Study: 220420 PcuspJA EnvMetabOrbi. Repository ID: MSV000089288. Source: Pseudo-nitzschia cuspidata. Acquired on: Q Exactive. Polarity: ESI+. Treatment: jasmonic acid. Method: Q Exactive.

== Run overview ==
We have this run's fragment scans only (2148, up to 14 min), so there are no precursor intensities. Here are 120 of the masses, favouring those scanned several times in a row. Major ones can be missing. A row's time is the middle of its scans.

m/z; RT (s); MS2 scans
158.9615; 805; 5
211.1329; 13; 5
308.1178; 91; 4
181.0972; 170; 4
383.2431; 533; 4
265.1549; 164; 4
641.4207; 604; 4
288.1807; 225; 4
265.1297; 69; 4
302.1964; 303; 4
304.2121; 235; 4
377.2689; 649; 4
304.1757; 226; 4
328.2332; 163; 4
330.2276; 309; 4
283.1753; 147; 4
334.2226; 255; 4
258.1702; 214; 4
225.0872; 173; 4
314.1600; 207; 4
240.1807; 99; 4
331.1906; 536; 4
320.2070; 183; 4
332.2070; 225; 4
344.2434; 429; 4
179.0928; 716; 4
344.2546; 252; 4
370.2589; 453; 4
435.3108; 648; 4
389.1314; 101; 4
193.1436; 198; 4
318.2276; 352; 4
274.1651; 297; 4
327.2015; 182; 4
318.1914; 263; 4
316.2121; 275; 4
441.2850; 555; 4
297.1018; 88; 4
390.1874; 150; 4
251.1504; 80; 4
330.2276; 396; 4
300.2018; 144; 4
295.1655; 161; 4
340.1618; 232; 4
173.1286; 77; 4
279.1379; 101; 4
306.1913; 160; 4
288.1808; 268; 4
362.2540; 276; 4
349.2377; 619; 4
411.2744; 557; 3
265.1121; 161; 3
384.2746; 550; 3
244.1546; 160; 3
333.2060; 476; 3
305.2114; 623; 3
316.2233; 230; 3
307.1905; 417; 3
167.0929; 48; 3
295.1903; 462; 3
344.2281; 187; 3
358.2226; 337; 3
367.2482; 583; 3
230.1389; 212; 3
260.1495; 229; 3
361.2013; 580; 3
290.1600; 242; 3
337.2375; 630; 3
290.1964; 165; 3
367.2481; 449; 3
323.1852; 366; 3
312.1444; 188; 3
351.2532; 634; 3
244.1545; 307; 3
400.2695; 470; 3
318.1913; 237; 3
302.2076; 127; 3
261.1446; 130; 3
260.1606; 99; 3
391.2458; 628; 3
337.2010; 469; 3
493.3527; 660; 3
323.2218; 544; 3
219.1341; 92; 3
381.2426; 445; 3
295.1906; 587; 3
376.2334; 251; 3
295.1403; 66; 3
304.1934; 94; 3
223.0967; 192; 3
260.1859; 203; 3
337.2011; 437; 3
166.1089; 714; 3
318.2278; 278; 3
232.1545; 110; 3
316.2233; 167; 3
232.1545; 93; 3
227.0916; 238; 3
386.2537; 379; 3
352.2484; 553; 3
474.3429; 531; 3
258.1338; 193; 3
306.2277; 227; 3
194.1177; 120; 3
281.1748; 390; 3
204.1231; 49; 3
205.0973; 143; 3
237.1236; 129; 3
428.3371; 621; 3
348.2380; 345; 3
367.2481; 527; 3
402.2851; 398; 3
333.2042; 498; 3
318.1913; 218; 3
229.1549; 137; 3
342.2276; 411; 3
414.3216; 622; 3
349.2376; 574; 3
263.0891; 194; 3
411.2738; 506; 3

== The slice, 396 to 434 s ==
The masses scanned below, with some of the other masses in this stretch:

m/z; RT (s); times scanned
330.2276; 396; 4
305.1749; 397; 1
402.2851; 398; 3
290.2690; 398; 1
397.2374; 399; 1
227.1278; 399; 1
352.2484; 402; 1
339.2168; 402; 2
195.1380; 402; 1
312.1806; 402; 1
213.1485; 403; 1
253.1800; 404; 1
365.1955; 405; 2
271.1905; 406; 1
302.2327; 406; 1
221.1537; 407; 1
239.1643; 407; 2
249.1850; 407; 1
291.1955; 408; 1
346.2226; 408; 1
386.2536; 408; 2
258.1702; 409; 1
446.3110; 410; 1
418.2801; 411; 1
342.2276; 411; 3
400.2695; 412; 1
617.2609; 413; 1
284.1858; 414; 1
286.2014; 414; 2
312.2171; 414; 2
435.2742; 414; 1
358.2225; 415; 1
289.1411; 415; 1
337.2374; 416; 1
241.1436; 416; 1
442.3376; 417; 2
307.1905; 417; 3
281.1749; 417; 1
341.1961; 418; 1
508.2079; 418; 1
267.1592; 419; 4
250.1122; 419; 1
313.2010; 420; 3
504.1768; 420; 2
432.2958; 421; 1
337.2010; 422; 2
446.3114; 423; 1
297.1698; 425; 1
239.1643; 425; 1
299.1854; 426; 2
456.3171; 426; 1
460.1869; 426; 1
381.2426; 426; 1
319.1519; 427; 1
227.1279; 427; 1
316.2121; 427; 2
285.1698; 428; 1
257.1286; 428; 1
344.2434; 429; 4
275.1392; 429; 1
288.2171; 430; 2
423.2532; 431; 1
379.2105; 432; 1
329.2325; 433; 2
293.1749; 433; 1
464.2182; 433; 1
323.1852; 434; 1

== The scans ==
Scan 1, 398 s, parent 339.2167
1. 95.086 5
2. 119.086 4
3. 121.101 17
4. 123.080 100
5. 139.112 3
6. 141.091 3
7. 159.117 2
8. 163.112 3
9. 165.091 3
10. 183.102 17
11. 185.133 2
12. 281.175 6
Ion formula C19H31O5+; adduct and structure open.
Peaks: m/z 95.086 C7H11+; m/z 183.102 C10H15O3+; m/z 281.175 C16H25O4+ (C3H6O lost)

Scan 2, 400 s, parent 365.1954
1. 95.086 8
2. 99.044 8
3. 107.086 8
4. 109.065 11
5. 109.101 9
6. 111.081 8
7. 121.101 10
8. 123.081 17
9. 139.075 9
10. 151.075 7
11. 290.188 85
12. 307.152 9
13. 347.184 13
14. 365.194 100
Losses from the precursor: H2O to 347.184. Candidate ion formulas, none certain: C20H29O6+, score 0.74. The first would be C20H28O6 as [M+H]+. If C20H29O6+: fragment formulas: 151.075 C9H11O2+, 139.075 C8H11O2+, 111.081 C7H11O+, 109.101 C8H13+, 109.065 C7H9O+, 107.086 C8H11+, 99.044 C5H7O2+, 95.086 C7H11+.

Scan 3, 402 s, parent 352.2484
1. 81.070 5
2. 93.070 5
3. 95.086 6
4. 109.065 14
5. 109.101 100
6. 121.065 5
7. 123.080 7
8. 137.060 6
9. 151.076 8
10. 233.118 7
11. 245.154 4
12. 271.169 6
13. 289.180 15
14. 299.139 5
Likely formula C20H30O4 ([M+NH4]+, ion C20H34NO4+). Class: Prenol lipids.
Peaks: m/z 81.070 C6H9+; m/z 93.070 C7H9+; m/z 95.086 C7H11+; m/z 109.065 C7H9O+; m/z 109.101 C8H13+; m/z 121.065 C8H9O+; m/z 137.060 C8H9O2+; m/z 151.076 C9H11O2+; m/z 271.169 C18H23O2+; m/z 289.180 C18H25O3+

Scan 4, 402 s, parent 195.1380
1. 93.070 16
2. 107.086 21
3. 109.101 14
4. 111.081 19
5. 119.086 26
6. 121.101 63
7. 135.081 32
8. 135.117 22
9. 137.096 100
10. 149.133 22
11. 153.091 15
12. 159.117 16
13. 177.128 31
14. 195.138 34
Ion formula C12H19O2+; adduct and structure open.
Peaks: m/z 93.070 C7H9+; m/z 107.086 C8H11+ (C4H8O2 lost); m/z 109.101 C8H13+ (C4H6O2 lost); m/z 111.081 C7H11O+ (C5H8O lost); m/z 119.086 C9H11+ (C3H8O2 lost); m/z 135.081 C9H11O+ (C3H8O lost); m/z 135.117 C10H15+ (C2H4O2 lost); m/z 149.133 C11H17+ (CH2O2 lost); m/z 153.091 C9H13O2+ (C3H6 lost); m/z 159.117 C12H15+ (2 H2O lost); m/z 177.128 C12H17O+ (H2O lost); m/z 195.138 precursor

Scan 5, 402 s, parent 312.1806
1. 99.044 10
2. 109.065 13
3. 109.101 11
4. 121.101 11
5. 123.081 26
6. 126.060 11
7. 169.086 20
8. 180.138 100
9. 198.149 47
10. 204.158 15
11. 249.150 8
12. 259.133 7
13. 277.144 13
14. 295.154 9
Ion formula C16H26NO5+; adduct and structure open.
Peaks: m/z 99.044 C5H7O2+; m/z 109.065 C7H9O+; m/z 109.101 C8H13+; m/z 169.086 C9H13O3+; m/z 180.138 C11H18NO+; m/z 198.149 C11H20NO2+; m/z 259.133 C16H19O3+ (2 H2O + NH3 lost); m/z 277.144 C16H21O4+ (H2O + NH3 lost); m/z 295.154 C16H23O5+ (NH3 lost)

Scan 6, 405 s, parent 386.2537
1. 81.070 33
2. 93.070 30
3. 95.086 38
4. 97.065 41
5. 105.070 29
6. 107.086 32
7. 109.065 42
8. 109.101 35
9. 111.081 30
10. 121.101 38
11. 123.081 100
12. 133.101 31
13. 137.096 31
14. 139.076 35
Likely formula C20H32O6 ([M+NH4]+, ion C20H36NO6+).
Peaks: m/z 81.070 C6H9+; m/z 93.070 C7H9+; m/z 95.086 C7H11+; m/z 97.065 C6H9O+; m/z 105.070 C8H9+; m/z 107.086 C8H11+; m/z 109.065 C7H9O+; m/z 109.101 C8H13+; m/z 111.081 C7H11O+; m/z 139.076 C8H11O2+

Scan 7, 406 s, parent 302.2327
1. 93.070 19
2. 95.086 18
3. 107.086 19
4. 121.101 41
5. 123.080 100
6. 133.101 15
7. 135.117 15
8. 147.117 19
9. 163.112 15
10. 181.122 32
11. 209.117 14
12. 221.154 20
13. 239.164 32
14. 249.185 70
Likely formula C16H28O4 ([M+NH4]+, ion C16H32NO4+).
Peaks: m/z 93.070 C7H9+; m/z 95.086 C7H11+; m/z 107.086 C8H11+; m/z 135.117 C10H15+; m/z 147.117 C11H15+; m/z 163.112 C11H15O+; m/z 221.154 C14H21O2+; m/z 239.164 C14H23O3+; m/z 249.185 C16H25O2+ (2 H2O + NH3 lost)

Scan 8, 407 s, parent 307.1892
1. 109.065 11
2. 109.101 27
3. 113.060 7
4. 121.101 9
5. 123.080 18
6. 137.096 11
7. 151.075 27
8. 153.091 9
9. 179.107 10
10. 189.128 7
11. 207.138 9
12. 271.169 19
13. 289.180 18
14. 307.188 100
Losses from the precursor: H2O to 289.180. Fragments with one fitting formula: 151.075 C9H11O2+, 113.060 C6H9O2+, 109.101 C8H13+, 109.065 C7H9O+.

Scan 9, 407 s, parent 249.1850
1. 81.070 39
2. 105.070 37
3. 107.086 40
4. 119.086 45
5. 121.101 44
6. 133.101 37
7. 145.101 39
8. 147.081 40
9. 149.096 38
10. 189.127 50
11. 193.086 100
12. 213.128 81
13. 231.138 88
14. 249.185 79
Comes out with scan 7, and together they fit one molecule, C16H28O4, as [M+NH4]+ there and [M+H-2H2O]+ here. So this ion is probably C16H25O2+.
Peaks: m/z 81.070 C6H9+; m/z 105.070 C8H9+; m/z 107.086 C8H11+; m/z 119.086 C9H11+; m/z 145.101 C11H13+; m/z 147.081 C10H11O+; m/z 149.096 C10H13O+; m/z 189.127 C13H17O+ (C3H8O lost); m/z 249.185 precursor

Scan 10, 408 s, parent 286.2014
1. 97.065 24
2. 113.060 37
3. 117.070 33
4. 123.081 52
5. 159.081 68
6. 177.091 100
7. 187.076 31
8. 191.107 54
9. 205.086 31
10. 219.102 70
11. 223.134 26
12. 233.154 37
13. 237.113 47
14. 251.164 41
Likely formula C15H24O4 ([M+NH4]+, ion C15H28NO4+).
Peaks: m/z 97.065 C6H9O+; m/z 113.060 C6H9O2+; m/z 117.070 C9H9+; m/z 191.107 C12H15O2+; m/z 223.134 C13H19O3+; m/z 233.154 C15H21O2+ (2 H2O + NH3 lost); m/z 251.164 C15H23O3+ (H2O + NH3 lost)

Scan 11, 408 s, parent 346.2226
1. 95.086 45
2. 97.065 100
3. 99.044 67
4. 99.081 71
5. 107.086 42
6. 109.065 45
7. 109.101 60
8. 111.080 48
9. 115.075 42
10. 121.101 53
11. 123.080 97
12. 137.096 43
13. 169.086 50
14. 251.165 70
Ion formula probably C17H32NO6+.
Peaks: m/z 95.086 C7H11+; m/z 97.065 C6H9O+; m/z 99.044 C5H7O2+; m/z 99.081 C6H11O+; m/z 107.086 C8H11+; m/z 109.065 C7H9O+; m/z 109.101 C8H13+; m/z 111.080 C7H11O+; m/z 115.075 C6H11O2+; m/z 169.086 C9H13O3+; m/z 251.165 C15H23O3+

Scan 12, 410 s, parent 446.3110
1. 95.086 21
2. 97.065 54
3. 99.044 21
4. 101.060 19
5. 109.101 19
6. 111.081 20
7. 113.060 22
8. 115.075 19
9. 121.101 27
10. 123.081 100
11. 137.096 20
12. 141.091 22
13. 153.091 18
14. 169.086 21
Candidate ion formulas, none certain: C23H44NO7+, score 0.79. If C23H44NO7+: peaks explained: 169.086 C9H13O3+, 153.091 C9H13O2+, 141.091 C8H13O2+, 115.075 C6H11O2+, 113.060 C6H9O2+, 111.081 C7H11O+, 109.101 C8H13+, 101.060 C5H9O2+, 99.044 C5H7O2+, 97.065 C6H9O+, 95.086 C7H11+.

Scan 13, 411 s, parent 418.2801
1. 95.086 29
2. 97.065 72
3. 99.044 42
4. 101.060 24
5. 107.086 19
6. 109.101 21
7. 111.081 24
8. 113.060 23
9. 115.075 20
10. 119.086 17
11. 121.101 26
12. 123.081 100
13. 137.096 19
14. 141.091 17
Likely formula C21H36O7 ([M+NH4]+, ion C21H40NO7+).
Peaks: m/z 95.086 C7H11+; m/z 97.065 C6H9O+; m/z 99.044 C5H7O2+; m/z 101.060 C5H9O2+; m/z 107.086 C8H11+; m/z 109.101 C8H13+; m/z 111.081 C7H11O+; m/z 113.060 C6H9O2+; m/z 115.075 C6H11O2+; m/z 119.086 C9H11+; m/z 141.091 C8H13O2+

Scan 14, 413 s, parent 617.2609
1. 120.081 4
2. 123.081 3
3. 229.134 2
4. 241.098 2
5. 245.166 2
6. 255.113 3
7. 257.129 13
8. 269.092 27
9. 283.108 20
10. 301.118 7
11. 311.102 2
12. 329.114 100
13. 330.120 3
Candidate ion formulas, none certain: C33H37N4O8+, score 0.26.

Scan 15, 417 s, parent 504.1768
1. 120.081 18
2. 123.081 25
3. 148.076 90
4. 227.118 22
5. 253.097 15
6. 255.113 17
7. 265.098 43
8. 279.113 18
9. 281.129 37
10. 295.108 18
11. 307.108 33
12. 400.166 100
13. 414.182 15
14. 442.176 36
Likely formula C27H25N3O7 ([M+H]+, ion C27H26N3O7+).
Peaks: m/z 120.081 C8H10N+; m/z 148.076 C9H10NO+; m/z 227.118 C14H15N2O+; m/z 253.097 C15H13N2O2+; m/z 255.113 C15H15N2O2+; m/z 265.098 C16H13N2O2+; m/z 279.113 C17H15N2O2+; m/z 281.129 C17H17N2O2+; m/z 295.108 C17H15N2O3+; m/z 307.108 C18H15N2O3+; m/z 400.166 C24H22N3O3+; m/z 414.182 C25H24N3O3+ (C2H2O4 lost); m/z 442.176 C26H24N3O4+ (CH2O3 lost)

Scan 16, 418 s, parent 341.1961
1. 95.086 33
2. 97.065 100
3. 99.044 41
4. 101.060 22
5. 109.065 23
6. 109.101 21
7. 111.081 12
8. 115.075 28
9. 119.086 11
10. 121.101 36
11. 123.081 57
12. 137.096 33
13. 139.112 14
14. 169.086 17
Ion formula probably C18H29O6+.
Peaks: m/z 95.086 C7H11+; m/z 97.065 C6H9O+; m/z 99.044 C5H7O2+; m/z 101.060 C5H9O2+; m/z 109.065 C7H9O+; m/z 109.101 C8H13+; m/z 111.081 C7H11O+; m/z 115.075 C6H11O2+; m/z 119.086 C9H11+; m/z 139.112 C9H15O+; m/z 169.086 C9H13O3+

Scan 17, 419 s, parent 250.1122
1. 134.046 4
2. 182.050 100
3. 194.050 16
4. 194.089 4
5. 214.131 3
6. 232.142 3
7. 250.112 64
[M+H]+ of C11H15N5S; best candidate, uncertain: N-(3-methylbut-2-enyl)-2-methylsulfanyl-7H-purin-6-amine, CSc1nc(NCC=C(C)C)c2[nH]cnc2n1.
Structure candidates for C11H15N5S [M+H]+, most likely first: N-(3-methylbut-2-enyl)-2-methylsulfanyl-7H-purin-6-amine, CSc1nc(NCC=C(C)C)c2[nH]cnc2n1 (0.60); none of these (0.40)
Peaks: m/z 182.050 C6H8N5S+ (C5H8 lost); m/z 194.050 C7H8N5S+ (C4H8 lost); m/z 250.112 precursor

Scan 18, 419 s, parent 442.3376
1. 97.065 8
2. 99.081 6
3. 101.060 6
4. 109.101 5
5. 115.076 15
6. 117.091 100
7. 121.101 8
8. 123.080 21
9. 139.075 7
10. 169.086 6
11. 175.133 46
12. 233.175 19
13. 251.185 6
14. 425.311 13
Likely PPG (7), CC(O)COC(C)COC(C)COC(C)COC(C)COC(C)COC(C)CO (C21H44O8, [M+NH4]+). Class: Organooxygen compounds.
Structure candidates for C21H44O8 [M+NH4]+, most likely first: PPG (7), CC(O)COC(C)COC(C)COC(C)COC(C)COC(C)COC(C)CO (0.71); CC(O)COCC(C)OCC(C)OCC(C)OCC(C)OCC(C)OCC(C)O (0.04); none of these (0.25)
Peaks: m/z 97.065 C6H9O+; m/z 99.081 C6H11O+; m/z 101.060 C5H9O2+; m/z 109.101 C8H13+; m/z 115.076 C6H11O2+; m/z 117.091 C6H13O2+; m/z 139.075 C8H11O2+; m/z 169.086 C9H13O3+; m/z 175.133 C9H19O3+; m/z 233.175 C12H25O4+; m/z 251.185 C12H27O5+; m/z 425.311 C21H45O8+ (NH3 lost)

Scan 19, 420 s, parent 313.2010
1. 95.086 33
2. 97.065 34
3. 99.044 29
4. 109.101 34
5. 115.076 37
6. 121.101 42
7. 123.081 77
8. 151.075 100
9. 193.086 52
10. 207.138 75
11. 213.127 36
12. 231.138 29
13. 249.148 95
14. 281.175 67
Likely formula C17H28O5 ([M+H]+, ion C17H29O5+).
Structure candidates for C17H28O5 [M+H]+, most likely first: Arteether, CCOC1OC2OC3(C)CCC4C(C)CCC(C1C)C24OO3 (0.11); methyl 9-(2-methoxy-3,4-dimethyl-5-oxofuran-2-yl)nonanoate, COC(=O)CCCCCCCCC1(OC)OC(=O)C(C)=C1C (0.10); none of these (0.79)
Peaks: m/z 95.086 C7H11+; m/z 97.065 C6H9O+; m/z 99.044 C5H7O2+; m/z 109.101 C8H13+; m/z 115.076 C6H11O2+; m/z 151.075 C9H11O2+; m/z 207.138 C13H19O2+; m/z 213.127 C15H17O+; m/z 231.138 C15H19O2+; m/z 249.148 C15H21O3+; m/z 281.175 C16H25O4+ (CH4O lost)

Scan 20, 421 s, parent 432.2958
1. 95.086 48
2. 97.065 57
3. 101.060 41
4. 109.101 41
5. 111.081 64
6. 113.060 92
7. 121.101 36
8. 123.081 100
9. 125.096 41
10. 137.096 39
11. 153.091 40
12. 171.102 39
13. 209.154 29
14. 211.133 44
Likely formula C22H38O7 ([M+NH4]+, ion C22H42NO7+).
Peaks: m/z 95.086 C7H11+; m/z 97.065 C6H9O+; m/z 101.060 C5H9O2+; m/z 109.101 C8H13+; m/z 111.081 C7H11O+; m/z 113.060 C6H9O2+; m/z 125.096 C8H13O+; m/z 153.091 C9H13O2+; m/z 171.102 C9H15O3+; m/z 209.154 C13H21O2+; m/z 211.133 C12H19O3+

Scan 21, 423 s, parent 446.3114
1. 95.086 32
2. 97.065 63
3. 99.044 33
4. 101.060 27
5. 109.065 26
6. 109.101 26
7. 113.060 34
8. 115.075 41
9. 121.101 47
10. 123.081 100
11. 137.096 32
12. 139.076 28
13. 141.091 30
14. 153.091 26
Candidate ion formulas, none certain: C23H44NO7+, score 0.86. If C23H44NO7+: peaks explained: 153.091 C9H13O2+, 141.091 C8H13O2+, 139.076 C8H11O2+, 115.075 C6H11O2+, 113.060 C6H9O2+, 109.101 C8H13+, 109.065 C7H9O+, 101.060 C5H9O2+, 99.044 C5H7O2+, 97.065 C6H9O+, 95.086 C7H11+.

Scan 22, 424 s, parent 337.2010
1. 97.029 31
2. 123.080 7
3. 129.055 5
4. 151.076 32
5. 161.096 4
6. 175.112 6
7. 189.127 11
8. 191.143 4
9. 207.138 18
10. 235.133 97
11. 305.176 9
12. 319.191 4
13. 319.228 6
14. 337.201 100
Likely formula C19H28O5 ([M+H]+, ion C19H29O5+).
Peaks: m/z 97.029 C5H5O2+; m/z 129.055 C6H9O3+; m/z 151.076 C9H11O2+; m/z 175.112 C12H15O+; m/z 189.127 C13H17O+; m/z 191.143 C13H19O+; m/z 207.138 C13H19O2+; m/z 235.133 C14H19O3+; m/z 305.176 C18H25O4+ (CH4O lost); m/z 319.191 C19H27O4+ (H2O lost); m/z 337.201 precursor

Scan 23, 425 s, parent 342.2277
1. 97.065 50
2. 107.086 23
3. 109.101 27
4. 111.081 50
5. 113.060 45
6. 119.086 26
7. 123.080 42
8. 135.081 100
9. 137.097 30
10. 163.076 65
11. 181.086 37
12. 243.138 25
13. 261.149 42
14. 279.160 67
Ion formula C18H32NO5+; adduct and structure open.
Peaks: m/z 97.065 C6H9O+; m/z 107.086 C8H11+; m/z 109.101 C8H13+; m/z 111.081 C7H11O+; m/z 113.060 C6H9O2+; m/z 119.086 C9H11+; m/z 135.081 C9H11O+; m/z 163.076 C10H11O2+; m/z 181.086 C10H13O3+; m/z 243.138 C16H19O2+; m/z 261.149 C16H21O3+; m/z 279.160 C16H23O4+

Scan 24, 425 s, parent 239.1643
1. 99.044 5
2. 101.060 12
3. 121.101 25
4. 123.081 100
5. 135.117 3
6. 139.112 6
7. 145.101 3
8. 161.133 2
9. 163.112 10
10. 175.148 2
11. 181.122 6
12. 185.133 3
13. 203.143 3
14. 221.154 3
Ion formula C14H23O3+; adduct and structure open.
Peaks: m/z 99.044 C5H7O2+; m/z 101.060 C5H9O2+; m/z 139.112 C9H15O+; m/z 163.112 C11H15O+ (C3H8O2 lost); m/z 181.122 C11H17O2+ (C3H6O lost)

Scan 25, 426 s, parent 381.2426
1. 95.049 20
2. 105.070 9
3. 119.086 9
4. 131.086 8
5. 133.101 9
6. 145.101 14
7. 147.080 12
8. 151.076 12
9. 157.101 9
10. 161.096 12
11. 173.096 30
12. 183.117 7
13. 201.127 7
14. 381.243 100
Ion formula C25H33O3+; adduct and structure open.
Peaks: m/z 95.049 C6H7O+; m/z 105.070 C8H9+; m/z 119.086 C9H11+; m/z 131.086 C10H11+; m/z 145.101 C11H13+; m/z 147.080 C10H11O+; m/z 151.076 C9H11O2+; m/z 157.101 C12H13+; m/z 161.096 C11H13O+; m/z 173.096 C12H13O+; m/z 183.117 C14H15+; m/z 201.127 C14H17O+; m/z 381.243 precursor

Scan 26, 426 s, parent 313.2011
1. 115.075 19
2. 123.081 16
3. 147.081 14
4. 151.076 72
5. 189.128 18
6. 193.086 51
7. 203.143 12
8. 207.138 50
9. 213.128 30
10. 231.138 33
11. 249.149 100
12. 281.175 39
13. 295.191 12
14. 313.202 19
Likely formula C17H28O5 ([M+H]+, ion C17H29O5+).
Structure candidates for C17H28O5 [M+H]+, most likely first: Arteether, CCOC1OC2OC3(C)CCC4C(C)CCC(C1C)C24OO3 (0.11); methyl 9-(2-methoxy-3,4-dimethyl-5-oxofuran-2-yl)nonanoate, COC(=O)CCCCCCCCC1(OC)OC(=O)C(C)=C1C (0.10); none of these (0.79)
Peaks: m/z 115.075 C6H11O2+; m/z 147.081 C10H11O+; m/z 151.076 C9H11O2+; m/z 203.143 C14H19O+; m/z 207.138 C13H19O2+; m/z 213.128 C15H17O+; m/z 231.138 C15H19O2+; m/z 249.149 C15H21O3+; m/z 281.175 C16H25O4+ (CH4O lost); m/z 295.191 C17H27O4+ (H2O lost); m/z 313.202 precursor

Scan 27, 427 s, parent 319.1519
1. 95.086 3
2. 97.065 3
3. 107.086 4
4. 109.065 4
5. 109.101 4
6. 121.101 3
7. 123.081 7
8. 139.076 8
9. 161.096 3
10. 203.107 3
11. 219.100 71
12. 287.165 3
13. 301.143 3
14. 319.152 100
Ion formula probably C16H24NaO5+.
Peaks: m/z 107.086 C8H11+; m/z 109.065 C7H9O+; m/z 109.101 C8H13+; m/z 139.076 C8H11O2+; m/z 219.100 C11H16NaO3+; m/z 319.152 precursor

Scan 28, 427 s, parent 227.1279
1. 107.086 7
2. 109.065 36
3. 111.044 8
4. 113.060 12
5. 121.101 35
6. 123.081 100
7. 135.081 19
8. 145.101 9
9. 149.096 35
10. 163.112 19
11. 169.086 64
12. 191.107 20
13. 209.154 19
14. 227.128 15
Ion formula C12H19O4+; adduct and structure open.
Peaks: m/z 107.086 C8H11+; m/z 109.065 C7H9O+; m/z 111.044 C6H7O2+; m/z 113.060 C6H9O2+; m/z 135.081 C9H11O+ (C3H8O3 lost); m/z 145.101 C11H13+; m/z 149.096 C10H13O+ (C2H6O3 lost); m/z 163.112 C11H15O+ (CH2O2 + H2O lost); m/z 169.086 C9H13O3+ (C3H6O lost); m/z 191.107 C12H15O2+ (2 H2O lost); m/z 227.128 precursor

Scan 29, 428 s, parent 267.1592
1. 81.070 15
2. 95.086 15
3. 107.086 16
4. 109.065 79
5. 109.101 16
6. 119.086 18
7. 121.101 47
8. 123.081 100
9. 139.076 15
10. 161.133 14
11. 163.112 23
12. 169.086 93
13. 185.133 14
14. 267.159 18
Ion formula C15H23O4+; adduct and structure open.
Peaks: m/z 81.070 C6H9+; m/z 95.086 C7H11+; m/z 107.086 C8H11+; m/z 109.065 C7H9O+; m/z 109.101 C8H13+; m/z 119.086 C9H11+; m/z 139.076 C8H11O2+; m/z 161.133 C12H17+; m/z 163.112 C11H15O+; m/z 169.086 C9H13O3+ (C6H10O lost); m/z 185.133 C14H17+; m/z 267.159 precursor

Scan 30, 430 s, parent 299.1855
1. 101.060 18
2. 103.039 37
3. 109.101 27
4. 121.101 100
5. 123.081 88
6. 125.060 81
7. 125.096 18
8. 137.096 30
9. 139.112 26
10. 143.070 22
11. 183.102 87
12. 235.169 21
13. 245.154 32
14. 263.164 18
Ion formula C16H27O5+; adduct and structure open.
Peaks: m/z 101.060 C5H9O2+; m/z 103.039 C4H7O3+; m/z 109.101 C8H13+; m/z 125.060 C7H9O2+; m/z 125.096 C8H13O+; m/z 139.112 C9H15O+; m/z 143.070 C7H11O3+; m/z 183.102 C10H15O3+; m/z 235.169 C15H23O2+ (CH2O2 + H2O lost); m/z 245.154 C16H21O2+ (3 H2O lost); m/z 263.164 C16H23O3+ (2 H2O lost)

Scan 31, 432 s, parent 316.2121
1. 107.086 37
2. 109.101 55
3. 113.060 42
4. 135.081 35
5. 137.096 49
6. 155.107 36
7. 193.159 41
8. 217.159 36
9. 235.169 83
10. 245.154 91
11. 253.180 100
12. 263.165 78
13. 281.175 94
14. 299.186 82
Ion formula C16H30NO5+; adduct and structure open.
Peaks: m/z 107.086 C8H11+; m/z 109.101 C8H13+; m/z 113.060 C6H9O2+; m/z 135.081 C9H11O+; m/z 155.107 C9H15O2+; m/z 193.159 C13H21O+; m/z 217.159 C15H21O+; m/z 235.169 C15H23O2+; m/z 245.154 C16H21O2+; m/z 253.180 C15H25O3+ (CH5NO2 lost); m/z 263.165 C16H23O3+ (2 H2O + NH3 lost); m/z 281.175 C16H25O4+ (H2O + NH3 lost); m/z 299.186 C16H27O5+ (NH3 lost)

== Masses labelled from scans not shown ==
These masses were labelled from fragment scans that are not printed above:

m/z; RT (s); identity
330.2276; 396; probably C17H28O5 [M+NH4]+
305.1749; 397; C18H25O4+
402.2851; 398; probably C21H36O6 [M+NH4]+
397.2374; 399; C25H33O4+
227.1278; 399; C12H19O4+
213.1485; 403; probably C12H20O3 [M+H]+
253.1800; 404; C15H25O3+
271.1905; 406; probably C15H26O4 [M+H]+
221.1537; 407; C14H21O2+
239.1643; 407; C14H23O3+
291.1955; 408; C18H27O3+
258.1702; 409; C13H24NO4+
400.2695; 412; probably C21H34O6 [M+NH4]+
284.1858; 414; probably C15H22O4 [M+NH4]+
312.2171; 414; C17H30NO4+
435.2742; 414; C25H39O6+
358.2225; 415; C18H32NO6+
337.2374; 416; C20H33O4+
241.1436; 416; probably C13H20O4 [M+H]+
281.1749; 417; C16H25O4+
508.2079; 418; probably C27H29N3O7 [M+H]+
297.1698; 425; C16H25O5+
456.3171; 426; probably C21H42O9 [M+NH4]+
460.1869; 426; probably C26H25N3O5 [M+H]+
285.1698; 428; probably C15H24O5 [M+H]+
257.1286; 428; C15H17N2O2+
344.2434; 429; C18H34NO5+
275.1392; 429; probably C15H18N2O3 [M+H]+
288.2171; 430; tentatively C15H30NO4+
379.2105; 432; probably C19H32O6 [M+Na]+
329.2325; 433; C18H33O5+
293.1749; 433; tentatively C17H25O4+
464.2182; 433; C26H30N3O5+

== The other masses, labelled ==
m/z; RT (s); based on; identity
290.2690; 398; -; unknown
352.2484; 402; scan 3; probably C20H30O4 [M+NH4]+
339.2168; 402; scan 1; C19H31O5+
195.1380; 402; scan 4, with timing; probably [M+H-H2O]+ of the molecule that gives 213.1485 (C12H20O3)
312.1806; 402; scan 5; C16H26NO5+
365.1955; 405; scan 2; unknown
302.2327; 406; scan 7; probably C16H28O4 [M+NH4]+
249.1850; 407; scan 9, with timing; probably [M+H-2H2O]+ of the molecule that gives 302.2327 (C16H28O4)
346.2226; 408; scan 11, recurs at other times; tentatively C17H32NO6+ (perhaps background, or a peak's tail)
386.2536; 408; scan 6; probably C20H32O6 [M+NH4]+
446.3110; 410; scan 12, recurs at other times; unknown (perhaps background, or a peak's tail)
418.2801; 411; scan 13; probably C21H36O7 [M+NH4]+
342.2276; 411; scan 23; C18H32NO5+
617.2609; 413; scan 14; unknown
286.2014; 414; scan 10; probably C15H24O4 [M+NH4]+
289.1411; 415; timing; probably [M+Na]+ of the molecule that gives 284.1858 (C15H22O4)
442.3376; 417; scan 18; likely PPG (7), C21H44O8 [M+NH4]+, usually a lab contaminant
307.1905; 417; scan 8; unknown
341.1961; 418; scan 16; tentatively C18H29O6+
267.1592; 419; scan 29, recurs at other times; C15H23O4+ (perhaps background, or a peak's tail)
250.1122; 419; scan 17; tentatively N-(3-methylbut-2-enyl)-2-methylsulfanyl-7H-purin-6-amine, C11H15N5S [M+H]+
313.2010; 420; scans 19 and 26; probably C17H28O5 [M+H]+
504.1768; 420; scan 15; probably C27H25N3O7 [M+H]+
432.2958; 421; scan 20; probably C22H38O7 [M+NH4]+
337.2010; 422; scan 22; probably C19H28O5 [M+H]+
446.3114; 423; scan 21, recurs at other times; unknown (perhaps background, or a peak's tail)
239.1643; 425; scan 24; C14H23O3+
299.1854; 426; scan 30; C16H27O5+
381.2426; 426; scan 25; C25H33O3+
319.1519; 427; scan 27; tentatively C16H24NaO5+
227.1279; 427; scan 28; C12H19O4+
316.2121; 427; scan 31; C16H30NO5+
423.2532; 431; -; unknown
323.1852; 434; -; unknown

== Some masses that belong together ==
- At 403 s, 2 masses probably come from one molecule, C12H20O3: 213.1485 [M+H]+ and 195.1380 [M+H-H2O]+.
- At 406 s, 2 masses probably come from one molecule, C16H28O4: 302.2327 [M+NH4]+ and 249.1850 [M+H-2H2O]+.
- At 414 s, 2 masses probably come from one molecule, C15H22O4: 284.1858 [M+NH4]+ and 289.1411 [M+Na]+.